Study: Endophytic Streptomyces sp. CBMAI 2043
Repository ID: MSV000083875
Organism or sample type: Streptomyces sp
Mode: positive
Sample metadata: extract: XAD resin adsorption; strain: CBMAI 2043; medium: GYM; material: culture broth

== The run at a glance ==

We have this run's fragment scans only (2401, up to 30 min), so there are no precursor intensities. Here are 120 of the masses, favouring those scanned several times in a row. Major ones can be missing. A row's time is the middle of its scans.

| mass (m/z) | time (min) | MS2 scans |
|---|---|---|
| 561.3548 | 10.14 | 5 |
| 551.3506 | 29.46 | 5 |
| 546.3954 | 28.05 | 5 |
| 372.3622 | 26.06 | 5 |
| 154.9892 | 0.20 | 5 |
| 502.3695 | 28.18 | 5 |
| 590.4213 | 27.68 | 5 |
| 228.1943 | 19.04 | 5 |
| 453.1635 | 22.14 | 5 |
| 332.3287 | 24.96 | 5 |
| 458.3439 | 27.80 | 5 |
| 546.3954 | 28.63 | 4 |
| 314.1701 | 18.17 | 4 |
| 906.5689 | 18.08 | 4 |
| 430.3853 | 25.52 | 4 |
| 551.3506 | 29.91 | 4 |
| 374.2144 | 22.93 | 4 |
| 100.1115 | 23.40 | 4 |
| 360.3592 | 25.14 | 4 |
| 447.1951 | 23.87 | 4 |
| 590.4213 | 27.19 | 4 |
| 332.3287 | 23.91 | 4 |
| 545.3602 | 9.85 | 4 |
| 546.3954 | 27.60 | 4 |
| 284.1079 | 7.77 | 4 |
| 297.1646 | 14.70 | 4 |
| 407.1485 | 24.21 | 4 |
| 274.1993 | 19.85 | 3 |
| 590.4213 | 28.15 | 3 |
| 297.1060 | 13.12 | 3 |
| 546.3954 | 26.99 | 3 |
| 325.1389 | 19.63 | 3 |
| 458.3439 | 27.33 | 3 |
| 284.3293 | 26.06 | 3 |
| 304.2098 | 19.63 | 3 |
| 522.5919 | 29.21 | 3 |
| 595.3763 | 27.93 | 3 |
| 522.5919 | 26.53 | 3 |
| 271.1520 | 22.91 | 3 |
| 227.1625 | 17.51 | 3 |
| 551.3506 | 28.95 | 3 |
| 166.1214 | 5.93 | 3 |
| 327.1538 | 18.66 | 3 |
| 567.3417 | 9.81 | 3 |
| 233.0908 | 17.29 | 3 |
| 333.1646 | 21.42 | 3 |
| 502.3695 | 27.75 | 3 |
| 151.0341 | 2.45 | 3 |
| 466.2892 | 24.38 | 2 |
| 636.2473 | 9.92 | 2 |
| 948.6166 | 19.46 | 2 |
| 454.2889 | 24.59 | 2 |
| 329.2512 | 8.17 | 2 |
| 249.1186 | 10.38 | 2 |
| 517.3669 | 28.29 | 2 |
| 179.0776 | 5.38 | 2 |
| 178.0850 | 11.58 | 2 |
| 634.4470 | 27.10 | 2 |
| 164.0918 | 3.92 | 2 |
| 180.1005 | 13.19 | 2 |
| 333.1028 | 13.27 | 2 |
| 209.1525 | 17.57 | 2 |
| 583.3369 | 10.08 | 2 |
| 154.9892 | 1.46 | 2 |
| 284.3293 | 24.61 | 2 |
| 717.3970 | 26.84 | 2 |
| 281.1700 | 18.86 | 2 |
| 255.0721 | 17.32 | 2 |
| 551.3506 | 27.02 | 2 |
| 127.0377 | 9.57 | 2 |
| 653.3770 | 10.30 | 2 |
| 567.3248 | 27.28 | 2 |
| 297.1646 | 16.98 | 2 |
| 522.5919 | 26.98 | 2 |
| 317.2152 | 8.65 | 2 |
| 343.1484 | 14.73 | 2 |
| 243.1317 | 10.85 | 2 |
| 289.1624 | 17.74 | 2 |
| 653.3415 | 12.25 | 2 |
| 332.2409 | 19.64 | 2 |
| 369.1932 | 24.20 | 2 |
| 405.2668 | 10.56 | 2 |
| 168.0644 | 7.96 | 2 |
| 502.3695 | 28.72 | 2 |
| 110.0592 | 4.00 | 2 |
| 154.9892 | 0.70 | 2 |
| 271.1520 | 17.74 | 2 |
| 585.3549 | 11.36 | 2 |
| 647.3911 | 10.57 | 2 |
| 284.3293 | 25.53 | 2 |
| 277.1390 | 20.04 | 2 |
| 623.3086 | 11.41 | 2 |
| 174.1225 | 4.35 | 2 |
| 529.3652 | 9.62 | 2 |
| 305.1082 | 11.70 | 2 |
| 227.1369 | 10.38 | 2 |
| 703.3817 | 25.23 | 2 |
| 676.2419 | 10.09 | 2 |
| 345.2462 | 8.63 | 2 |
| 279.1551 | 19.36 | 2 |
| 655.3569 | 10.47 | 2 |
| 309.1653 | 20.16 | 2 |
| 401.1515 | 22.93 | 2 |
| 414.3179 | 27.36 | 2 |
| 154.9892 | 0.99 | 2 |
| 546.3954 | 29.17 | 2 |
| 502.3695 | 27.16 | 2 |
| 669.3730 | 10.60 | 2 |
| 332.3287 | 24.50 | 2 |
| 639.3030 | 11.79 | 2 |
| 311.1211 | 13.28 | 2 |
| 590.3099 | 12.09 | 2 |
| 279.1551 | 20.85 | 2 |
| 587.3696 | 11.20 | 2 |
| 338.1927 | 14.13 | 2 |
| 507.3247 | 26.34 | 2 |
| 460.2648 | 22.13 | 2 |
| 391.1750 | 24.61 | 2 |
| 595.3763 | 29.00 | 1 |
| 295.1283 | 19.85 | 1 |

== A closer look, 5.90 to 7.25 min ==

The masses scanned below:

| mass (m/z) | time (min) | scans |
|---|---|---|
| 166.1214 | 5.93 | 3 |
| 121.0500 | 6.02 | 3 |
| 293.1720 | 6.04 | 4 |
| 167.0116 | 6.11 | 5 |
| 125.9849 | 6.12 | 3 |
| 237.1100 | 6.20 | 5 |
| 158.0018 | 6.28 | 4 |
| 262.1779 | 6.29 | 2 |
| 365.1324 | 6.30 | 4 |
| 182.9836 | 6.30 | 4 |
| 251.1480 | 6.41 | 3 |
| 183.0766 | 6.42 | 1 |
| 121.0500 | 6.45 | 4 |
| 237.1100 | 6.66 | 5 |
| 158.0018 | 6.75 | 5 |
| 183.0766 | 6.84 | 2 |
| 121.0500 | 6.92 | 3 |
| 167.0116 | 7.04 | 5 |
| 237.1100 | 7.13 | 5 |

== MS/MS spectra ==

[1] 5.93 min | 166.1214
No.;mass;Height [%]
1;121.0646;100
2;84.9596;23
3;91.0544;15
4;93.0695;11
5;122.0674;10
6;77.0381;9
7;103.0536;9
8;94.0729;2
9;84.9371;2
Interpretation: Composition C10H16NO+; not identified further.
Assigned peaks: 77.0381 C6H5+; 91.0544 C7H7+; 93.0695 C7H9+; 103.0536 C8H7+; 121.0646 C8H9O+

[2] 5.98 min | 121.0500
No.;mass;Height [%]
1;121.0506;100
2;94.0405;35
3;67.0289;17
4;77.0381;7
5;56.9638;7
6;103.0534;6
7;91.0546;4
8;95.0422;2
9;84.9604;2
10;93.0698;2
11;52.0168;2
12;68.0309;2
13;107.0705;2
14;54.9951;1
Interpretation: Tentatively Purine, c1ncc2nc[nH]c2n1 (C5H4N4, [M+H]+). A better scan would help confirm this.
Possible structures for C5H4N4 [M+H]+ (probability): 66% Purine, c1ncc2nc[nH]c2n1; 3% 2,4,7,8-tetrazabicyclo[4.2.1]nona-1(8),2,4,6(9)-tetraene, C1=NC=Nc2cc1[nH]n2; 31% something else
Assigned peaks: 67.0289 C3H3N2+; 94.0405 C4H4N3+; 121.0506 C5H5N4+ precursor

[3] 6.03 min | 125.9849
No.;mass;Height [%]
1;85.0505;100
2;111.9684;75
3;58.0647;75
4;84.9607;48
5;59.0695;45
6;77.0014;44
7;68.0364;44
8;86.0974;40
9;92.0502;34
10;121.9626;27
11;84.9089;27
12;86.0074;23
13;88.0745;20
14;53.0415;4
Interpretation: No confident match or formula.

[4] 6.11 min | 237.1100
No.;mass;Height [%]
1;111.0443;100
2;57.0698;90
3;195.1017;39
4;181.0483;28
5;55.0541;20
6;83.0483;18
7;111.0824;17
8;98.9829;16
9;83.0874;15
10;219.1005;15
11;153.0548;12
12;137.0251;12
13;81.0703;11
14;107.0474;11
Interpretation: Composition C13H17O4+; not identified further.
Possible structures for C13H16O4 [M+H]+ (probability): 20% Ethyl vanillin isobutyrate, CCOc1cc(C=O)ccc1OC(=O)C(C)C; 15% butyl 4-acetyloxybenzoate, CCCCOC(=O)c1ccc(OC(C)=O)cc1; 9% COc1cc2c(cc1OC)C(=O)CC(C)(C)O2; 56% something else
Assigned peaks: 55.0541 C4H7+; 57.0698 C4H9+; 81.0703 C6H9+; 83.0483 C5H7O+; 111.0443 C6H7O2+; 153.0548 C8H9O3+; 195.1017 C11H15O3+

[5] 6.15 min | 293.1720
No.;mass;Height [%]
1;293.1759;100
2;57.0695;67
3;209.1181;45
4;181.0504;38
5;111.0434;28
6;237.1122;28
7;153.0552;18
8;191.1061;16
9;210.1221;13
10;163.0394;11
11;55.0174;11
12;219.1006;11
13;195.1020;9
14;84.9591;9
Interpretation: Neutral losses: C4H8 to 237.1122. Candidate ion formulas, none certain: C17H25O4+, score 0.74. If right, neutral C17H24O4, [M+H]+. Under C17H25O4+: fragments: 237.1122 C13H17O4+, 219.1006 C13H15O3+, 209.1181 C12H17O3+, 195.1020 C11H15O3+, 191.1061 C12H15O2+, 181.0504 C9H9O4+, 163.0394 C9H7O3+, 153.0552 C8H9O3+, 111.0434 C6H7O2+, 57.0695 C4H9+, 55.0174 C3H3O+.

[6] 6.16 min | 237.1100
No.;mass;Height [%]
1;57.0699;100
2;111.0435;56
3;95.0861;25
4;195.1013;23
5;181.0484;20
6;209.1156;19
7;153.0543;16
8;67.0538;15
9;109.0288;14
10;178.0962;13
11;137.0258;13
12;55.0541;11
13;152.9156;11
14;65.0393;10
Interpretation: Composition C13H17O4+; not identified further.
Assigned peaks: 55.0541 C4H7+; 57.0699 C4H9+; 65.0393 C5H5+; 67.0538 C5H7+; 95.0861 C7H11+; 109.0288 C6H5O2+; 111.0435 C6H7O2+; 153.0543 C8H9O3+; 195.1013 C11H15O3+

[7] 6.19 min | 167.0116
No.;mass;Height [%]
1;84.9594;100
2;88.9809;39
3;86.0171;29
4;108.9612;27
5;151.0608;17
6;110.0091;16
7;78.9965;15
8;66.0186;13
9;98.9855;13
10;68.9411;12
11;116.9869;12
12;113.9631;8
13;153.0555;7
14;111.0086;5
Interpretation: Reads as inorganic or metal-containing ion.

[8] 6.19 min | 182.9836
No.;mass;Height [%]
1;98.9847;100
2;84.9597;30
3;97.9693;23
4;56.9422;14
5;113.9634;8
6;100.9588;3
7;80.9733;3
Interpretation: Reads as inorganic or metal-containing ion.

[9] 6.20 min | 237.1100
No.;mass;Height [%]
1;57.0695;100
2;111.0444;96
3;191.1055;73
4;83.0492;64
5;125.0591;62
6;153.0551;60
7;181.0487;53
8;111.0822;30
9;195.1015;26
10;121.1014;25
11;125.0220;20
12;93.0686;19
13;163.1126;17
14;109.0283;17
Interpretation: Composition C13H17O4+; not identified further.
Possible structures for C13H16O4 [M+H]+ (probability): 18% COc1cc2c(cc1OC)C(=O)CC(C)(C)O2; 10% CC1(C)CC(=O)C2=C(C1)OC1(C)OC(=O)CC21; 4% 2-ethyl-5,7-dimethoxy-2,3-dihydrochromen-4-one, CCC1CC(=O)c2c(OC)cc(OC)cc2O1; 68% something else
Assigned peaks: 57.0695 C4H9+; 83.0492 C5H7O+; 109.0283 C6H5O2+; 111.0444 C6H7O2+; 121.1014 C9H13+; 125.0591 C7H9O2+; 153.0551 C8H9O3+; 163.1126 C11H15O+; 181.0487 C9H9O4+; 195.1015 C11H15O3+

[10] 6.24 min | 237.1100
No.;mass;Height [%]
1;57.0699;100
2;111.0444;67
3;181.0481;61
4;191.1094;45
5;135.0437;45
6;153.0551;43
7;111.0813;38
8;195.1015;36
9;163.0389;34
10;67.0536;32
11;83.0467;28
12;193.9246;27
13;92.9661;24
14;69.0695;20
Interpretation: Composition C13H17O4+; not identified further.
Assigned peaks: 57.0699 C4H9+; 67.0536 C5H7+; 69.0695 C5H9+; 111.0444 C6H7O2+; 111.0813 C7H11O+; 135.0437 C8H7O2+; 153.0551 C8H9O3+; 163.0389 C9H7O3+; 195.1015 C11H15O3+

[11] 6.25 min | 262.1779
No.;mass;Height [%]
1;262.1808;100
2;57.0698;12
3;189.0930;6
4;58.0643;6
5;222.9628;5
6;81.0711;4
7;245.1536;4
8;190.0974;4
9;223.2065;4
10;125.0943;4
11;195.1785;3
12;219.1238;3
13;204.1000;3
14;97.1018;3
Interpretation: Composition C16H24NO2+; not identified further.

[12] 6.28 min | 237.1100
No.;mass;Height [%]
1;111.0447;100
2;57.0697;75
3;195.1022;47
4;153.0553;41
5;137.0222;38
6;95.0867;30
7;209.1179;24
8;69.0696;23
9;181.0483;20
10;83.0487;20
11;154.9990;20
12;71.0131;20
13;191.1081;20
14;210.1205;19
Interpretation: Composition C13H17O4+; not identified further.
Assigned peaks: 57.0697 C4H9+; 69.0696 C5H9+; 71.0131 C3H3O2+; 83.0487 C5H7O+; 111.0447 C6H7O2+; 153.0553 C8H9O3+; 195.1022 C11H15O3+; 209.1179 C12H17O3+

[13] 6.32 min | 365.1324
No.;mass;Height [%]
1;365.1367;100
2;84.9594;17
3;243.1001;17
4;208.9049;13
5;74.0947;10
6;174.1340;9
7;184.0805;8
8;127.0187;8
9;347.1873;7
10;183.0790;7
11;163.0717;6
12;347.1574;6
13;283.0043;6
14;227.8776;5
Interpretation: Tentative composition C20H22NaO5+.

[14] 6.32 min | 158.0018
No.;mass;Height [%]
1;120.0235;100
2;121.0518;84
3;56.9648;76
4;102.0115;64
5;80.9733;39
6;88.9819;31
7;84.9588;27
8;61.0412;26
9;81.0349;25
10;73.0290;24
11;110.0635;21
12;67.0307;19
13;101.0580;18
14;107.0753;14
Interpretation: No annotation.

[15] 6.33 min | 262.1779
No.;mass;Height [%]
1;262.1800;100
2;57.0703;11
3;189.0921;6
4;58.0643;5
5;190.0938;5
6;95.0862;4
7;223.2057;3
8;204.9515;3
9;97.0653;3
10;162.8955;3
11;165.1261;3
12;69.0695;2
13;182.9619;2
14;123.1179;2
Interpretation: Composition C16H24NO2+; not identified further.
Assigned peaks: 57.0703 C4H9+; 58.0643 C3H8N+; 69.0695 C5H9+; 95.0862 C7H11+; 97.0653 C6H9O+; 123.1179 C9H15+; 189.0921 C12H13O2+; 262.1800 C16H24NO2+ precursor

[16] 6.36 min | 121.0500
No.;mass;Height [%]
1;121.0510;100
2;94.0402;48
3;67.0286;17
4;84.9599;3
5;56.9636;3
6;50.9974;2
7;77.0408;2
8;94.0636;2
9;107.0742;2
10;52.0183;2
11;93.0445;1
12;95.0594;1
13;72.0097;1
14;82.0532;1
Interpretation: Tentatively Purine, c1ncc2nc[nH]c2n1 (C5H4N4, [M+H]+).
Possible structures for C5H4N4 [M+H]+ (probability): 68% Purine, c1ncc2nc[nH]c2n1; 3% 2,4,7,8-tetrazabicyclo[4.2.1]nona-1(8),2,4,6(9)-tetraene, C1=NC=Nc2cc1[nH]n2; 29% something else
Assigned peaks: 67.0286 C3H3N2+; 94.0402 C4H4N3+; 121.0510 C5H5N4+ precursor

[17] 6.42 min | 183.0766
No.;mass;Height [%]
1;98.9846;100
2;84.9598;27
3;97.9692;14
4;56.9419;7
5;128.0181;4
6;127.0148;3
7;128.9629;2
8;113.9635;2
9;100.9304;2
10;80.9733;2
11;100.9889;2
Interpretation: Tentatively Triethyl phosphate, CCOP(=O)(OCC)OCC or a related isomer (C6H15O4P, [M+H]+).
Possible structures for C6H15O4P [M+H]+ (probability): 40% Triethyl phosphate, CCOP(=O)(OCC)OCC; 60% something else
Assigned peaks: 98.9846 H4O4P+

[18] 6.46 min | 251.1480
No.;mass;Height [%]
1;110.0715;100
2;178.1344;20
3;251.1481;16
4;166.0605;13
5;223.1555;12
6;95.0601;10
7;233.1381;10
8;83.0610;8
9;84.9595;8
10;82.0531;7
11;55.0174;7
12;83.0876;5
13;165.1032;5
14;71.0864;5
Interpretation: Composition C12H19N4O2+; not identified further. Likely class: Carboxylic acids and derivatives.
Assigned peaks: 55.0174 C3H3O+; 71.0864 C5H11+; 83.0610 C4H7N2+; 95.0601 C5H7N2+; 110.0715 C5H8N3+; 165.1032 C9H13N2O+; 166.0605 C7H8N3O2+; 178.1344 C10H16N3+; 223.1555 C11H19N4O+; 251.1481 C12H19N4O2+ precursor

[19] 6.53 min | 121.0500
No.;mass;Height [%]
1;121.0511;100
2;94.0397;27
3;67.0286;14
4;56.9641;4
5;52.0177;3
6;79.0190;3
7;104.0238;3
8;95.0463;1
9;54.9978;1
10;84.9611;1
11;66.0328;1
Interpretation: Ion C5H5N4+, likely [M+H]+ of C5H4N4; structure open.
Possible structures for C5H4N4 [M+H]+ (probability): 20% Purine, c1ncc2nc[nH]c2n1; 9% 4-aminopyrimidine-5-carbonitrile, N#Cc1cncnc1N; 6% N=C1N=Cc2[nH]cnc21 (in silico); 6% 1H-pyrrolo[2,3-d]imidazol-5-imine, N=C1C=c2[nH]cnc2=N1; 3% 1,5-dihydropyrazole-4,4-dicarbonitrile, N#CC1(C#N)C=NNC1; 56% something else
Assigned peaks: 52.0177 C3H2N+; 67.0286 C3H3N2+; 94.0397 C4H4N3+; 121.0511 C5H5N4+ precursor

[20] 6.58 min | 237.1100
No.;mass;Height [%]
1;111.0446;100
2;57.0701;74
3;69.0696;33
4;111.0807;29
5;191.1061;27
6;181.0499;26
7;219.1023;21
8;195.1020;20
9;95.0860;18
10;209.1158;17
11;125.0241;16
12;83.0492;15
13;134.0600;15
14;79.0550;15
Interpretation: Composition C13H17O4+; not identified further.
Assigned peaks: 57.0701 C4H9+; 69.0696 C5H9+; 79.0550 C6H7+; 83.0492 C5H7O+; 95.0860 C7H11+; 111.0446 C6H7O2+; 111.0807 C7H11O+; 125.0241 C6H5O3+; 181.0499 C9H9O4+; 191.1061 C12H15O2+; 195.1020 C11H15O3+; 219.1023 C13H15O3+

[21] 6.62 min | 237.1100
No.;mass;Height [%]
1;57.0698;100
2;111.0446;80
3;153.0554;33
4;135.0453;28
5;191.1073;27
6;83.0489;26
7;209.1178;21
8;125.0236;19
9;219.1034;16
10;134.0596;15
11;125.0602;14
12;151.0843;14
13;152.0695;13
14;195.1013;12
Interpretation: Composition C13H17O4+; not identified further.
Assigned peaks: 57.0698 C4H9+; 83.0489 C5H7O+; 111.0446 C6H7O2+; 125.0236 C6H5O3+; 125.0602 C7H9O2+; 153.0554 C8H9O3+; 191.1073 C12H15O2+; 195.1013 C11H15O3+; 209.1178 C12H17O3+

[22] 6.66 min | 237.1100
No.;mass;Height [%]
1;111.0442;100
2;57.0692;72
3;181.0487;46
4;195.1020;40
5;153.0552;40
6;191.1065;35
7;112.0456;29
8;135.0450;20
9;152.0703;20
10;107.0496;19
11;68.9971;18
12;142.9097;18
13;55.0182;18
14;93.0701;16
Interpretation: Composition C13H17O4+; not identified further.
Assigned peaks: 55.0182 C3H3O+; 57.0692 C4H9+; 68.9971 C3HO2+; 93.0701 C7H9+; 107.0496 C7H7O+; 111.0442 C6H7O2+; 135.0450 C8H7O2+; 153.0552 C8H9O3+; 181.0487 C9H9O4+; 191.1065 C12H15O2+; 195.1020 C11H15O3+

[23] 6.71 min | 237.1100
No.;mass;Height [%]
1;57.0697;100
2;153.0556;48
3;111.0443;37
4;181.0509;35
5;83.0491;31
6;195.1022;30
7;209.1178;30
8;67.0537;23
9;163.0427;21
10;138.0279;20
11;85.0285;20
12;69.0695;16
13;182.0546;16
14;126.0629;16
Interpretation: Composition C13H17O4+; not identified further.
Assigned peaks: 57.0697 C4H9+; 67.0537 C5H7+; 69.0695 C5H9+; 83.0491 C5H7O+; 85.0285 C4H5O2+; 111.0443 C6H7O2+; 153.0556 C8H9O3+; 195.1022 C11H15O3+; 209.1178 C12H17O3+

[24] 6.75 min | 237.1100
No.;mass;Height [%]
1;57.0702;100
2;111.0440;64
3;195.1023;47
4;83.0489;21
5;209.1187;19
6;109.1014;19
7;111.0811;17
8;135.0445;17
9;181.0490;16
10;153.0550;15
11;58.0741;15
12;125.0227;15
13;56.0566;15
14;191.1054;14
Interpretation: Composition C13H17O4+; not identified further.
Assigned peaks: 57.0702 C4H9+; 83.0489 C5H7O+; 109.1014 C8H13+; 111.0440 C6H7O2+; 111.0811 C7H11O+; 125.0227 C6H5O3+; 135.0445 C8H7O2+; 153.0550 C8H9O3+; 181.0490 C9H9O4+; 195.1023 C11H15O3+

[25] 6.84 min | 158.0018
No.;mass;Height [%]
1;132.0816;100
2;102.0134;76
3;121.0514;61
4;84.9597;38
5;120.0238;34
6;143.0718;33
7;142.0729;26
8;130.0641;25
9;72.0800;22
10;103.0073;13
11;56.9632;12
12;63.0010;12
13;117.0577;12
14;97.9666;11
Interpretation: No confident match or formula.

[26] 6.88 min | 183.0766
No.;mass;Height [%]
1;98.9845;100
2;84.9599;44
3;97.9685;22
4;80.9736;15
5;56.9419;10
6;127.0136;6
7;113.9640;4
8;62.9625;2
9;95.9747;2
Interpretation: Tentatively Triethyl phosphate, CCOP(=O)(OCC)OCC or a related isomer (C6H15O4P, [M+H]+).
Possible structures for C6H15O4P [M+H]+ (probability): 40% Triethyl phosphate, CCOP(=O)(OCC)OCC; 60% something else
Assigned peaks: 80.9736 H2O3P+; 98.9845 H4O4P+

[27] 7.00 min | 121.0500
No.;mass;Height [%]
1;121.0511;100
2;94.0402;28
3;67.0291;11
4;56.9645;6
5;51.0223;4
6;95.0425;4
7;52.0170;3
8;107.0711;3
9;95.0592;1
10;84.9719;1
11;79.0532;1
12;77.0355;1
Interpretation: [M+H]+ of C5H4N4, probably Purine, c1ncc2nc[nH]c2n1.
Possible structures for C5H4N4 [M+H]+ (probability): 70% Purine, c1ncc2nc[nH]c2n1; 3% 2,4,7,8-tetrazabicyclo[4.2.1]nona-1(8),2,4,6(9)-tetraene, C1=NC=Nc2cc1[nH]n2; 27% something else
Assigned peaks: 67.0291 C3H3N2+; 94.0402 C4H4N3+; 121.0511 C5H5N4+ precursor

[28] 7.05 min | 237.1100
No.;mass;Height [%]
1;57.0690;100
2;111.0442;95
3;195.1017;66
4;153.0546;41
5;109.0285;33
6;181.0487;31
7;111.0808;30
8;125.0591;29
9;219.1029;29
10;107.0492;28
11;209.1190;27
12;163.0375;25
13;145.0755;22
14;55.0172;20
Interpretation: Ion C13H17O4+, likely [M+H]+ of C13H16O4; structure open.
Assigned peaks: 55.0172 C3H3O+; 57.0690 C4H9+; 107.0492 C7H7O+; 109.0285 C6H5O2+; 111.0442 C6H7O2+; 111.0808 C7H11O+; 125.0591 C7H9O2+; 153.0546 C8H9O3+; 181.0487 C9H9O4+; 195.1017 C11H15O3+

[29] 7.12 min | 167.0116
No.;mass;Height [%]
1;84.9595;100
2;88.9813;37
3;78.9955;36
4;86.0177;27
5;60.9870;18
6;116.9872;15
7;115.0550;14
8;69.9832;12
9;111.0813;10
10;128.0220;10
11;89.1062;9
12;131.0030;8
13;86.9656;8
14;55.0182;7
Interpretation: Reads as inorganic or metal-containing ion.

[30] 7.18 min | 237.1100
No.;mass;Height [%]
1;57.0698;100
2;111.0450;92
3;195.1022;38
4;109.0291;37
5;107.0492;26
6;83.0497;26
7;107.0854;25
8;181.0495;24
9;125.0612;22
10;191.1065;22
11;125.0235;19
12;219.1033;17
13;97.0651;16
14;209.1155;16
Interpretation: Composition C13H17O4+; not identified further.
Possible structures for C13H16O4 [M+H]+ (probability): 14% O=C1CCCC(=O)C1CC1C(=O)CCCC1=O; 5% COc1cc2c(cc1OC)C(=O)CC(C)(C)O2; 81% something else
Assigned peaks: 57.0698 C4H9+; 83.0497 C5H7O+; 97.0651 C6H9O+; 107.0492 C7H7O+; 107.0854 C8H11+; 109.0291 C6H5O2+; 111.0450 C6H7O2+; 125.0235 C6H5O3+; 181.0495 C9H9O4+; 191.1065 C12H15O2+; 195.1022 C11H15O3+

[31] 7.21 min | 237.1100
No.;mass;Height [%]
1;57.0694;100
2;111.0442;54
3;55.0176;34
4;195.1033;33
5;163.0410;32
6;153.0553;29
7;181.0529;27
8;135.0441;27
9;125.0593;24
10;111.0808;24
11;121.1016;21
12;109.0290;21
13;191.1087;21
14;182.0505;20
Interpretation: Composition C13H17O4+; not identified further.
Assigned peaks: 55.0176 C3H3O+; 57.0694 C4H9+; 109.0290 C6H5O2+; 111.0442 C6H7O2+; 111.0808 C7H11O+; 121.1016 C9H13+; 125.0593 C7H9O2+; 135.0441 C8H7O2+; 153.0553 C8H9O3+

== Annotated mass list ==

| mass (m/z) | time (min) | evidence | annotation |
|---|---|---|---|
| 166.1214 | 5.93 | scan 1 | C10H16NO+ |
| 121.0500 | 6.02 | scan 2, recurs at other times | tentatively Purine, C5H4N4 [M+H]+ (perhaps background, or a peak's tail) |
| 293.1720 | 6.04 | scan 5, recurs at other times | no label (perhaps background, or a peak's tail) |
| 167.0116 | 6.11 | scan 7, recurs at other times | probably an inorganic or metal-containing ion (perhaps background, or a peak's tail) |
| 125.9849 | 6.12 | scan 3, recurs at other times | no label (perhaps background, or a peak's tail) |
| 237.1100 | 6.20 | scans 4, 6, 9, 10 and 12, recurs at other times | C13H17O4+ (perhaps background, or a peak's tail) |
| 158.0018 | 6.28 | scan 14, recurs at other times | no label (perhaps background, or a peak's tail) |
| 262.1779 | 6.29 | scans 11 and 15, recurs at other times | probably C16H24NO2+ (perhaps background, or a peak's tail) |
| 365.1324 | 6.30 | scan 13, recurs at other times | tentatively C20H22NaO5+ (perhaps background, or a peak's tail) |
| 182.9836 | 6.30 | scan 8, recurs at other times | probably an inorganic or metal-containing ion (perhaps background, or a peak's tail) |
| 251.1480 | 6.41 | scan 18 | C12H19N4O2+ |
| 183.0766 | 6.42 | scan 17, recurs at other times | tentatively Triethyl phosphate or an isomer, C6H15O4P [M+H]+, usually a lab contaminant (perhaps background, or a peak's tail) |
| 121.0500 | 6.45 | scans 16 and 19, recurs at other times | tentatively Purine, C5H4N4 [M+H]+ (perhaps background, or a peak's tail) |
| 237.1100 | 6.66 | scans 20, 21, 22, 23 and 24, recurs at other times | C13H17O4+ (perhaps background, or a peak's tail) |
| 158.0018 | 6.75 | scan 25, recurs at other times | no label (perhaps background, or a peak's tail) |
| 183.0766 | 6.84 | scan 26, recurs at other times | tentatively Triethyl phosphate or an isomer, C6H15O4P [M+H]+, usually a lab contaminant (perhaps background, or a peak's tail) |
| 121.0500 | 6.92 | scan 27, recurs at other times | likely Purine, C5H4N4 [M+H]+ (perhaps background, or a peak's tail) |
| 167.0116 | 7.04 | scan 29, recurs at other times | probably an inorganic or metal-containing ion (perhaps background, or a peak's tail) |
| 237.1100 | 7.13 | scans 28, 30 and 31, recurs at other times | probably C13H16O4 [M+H]+ (perhaps background, or a peak's tail) |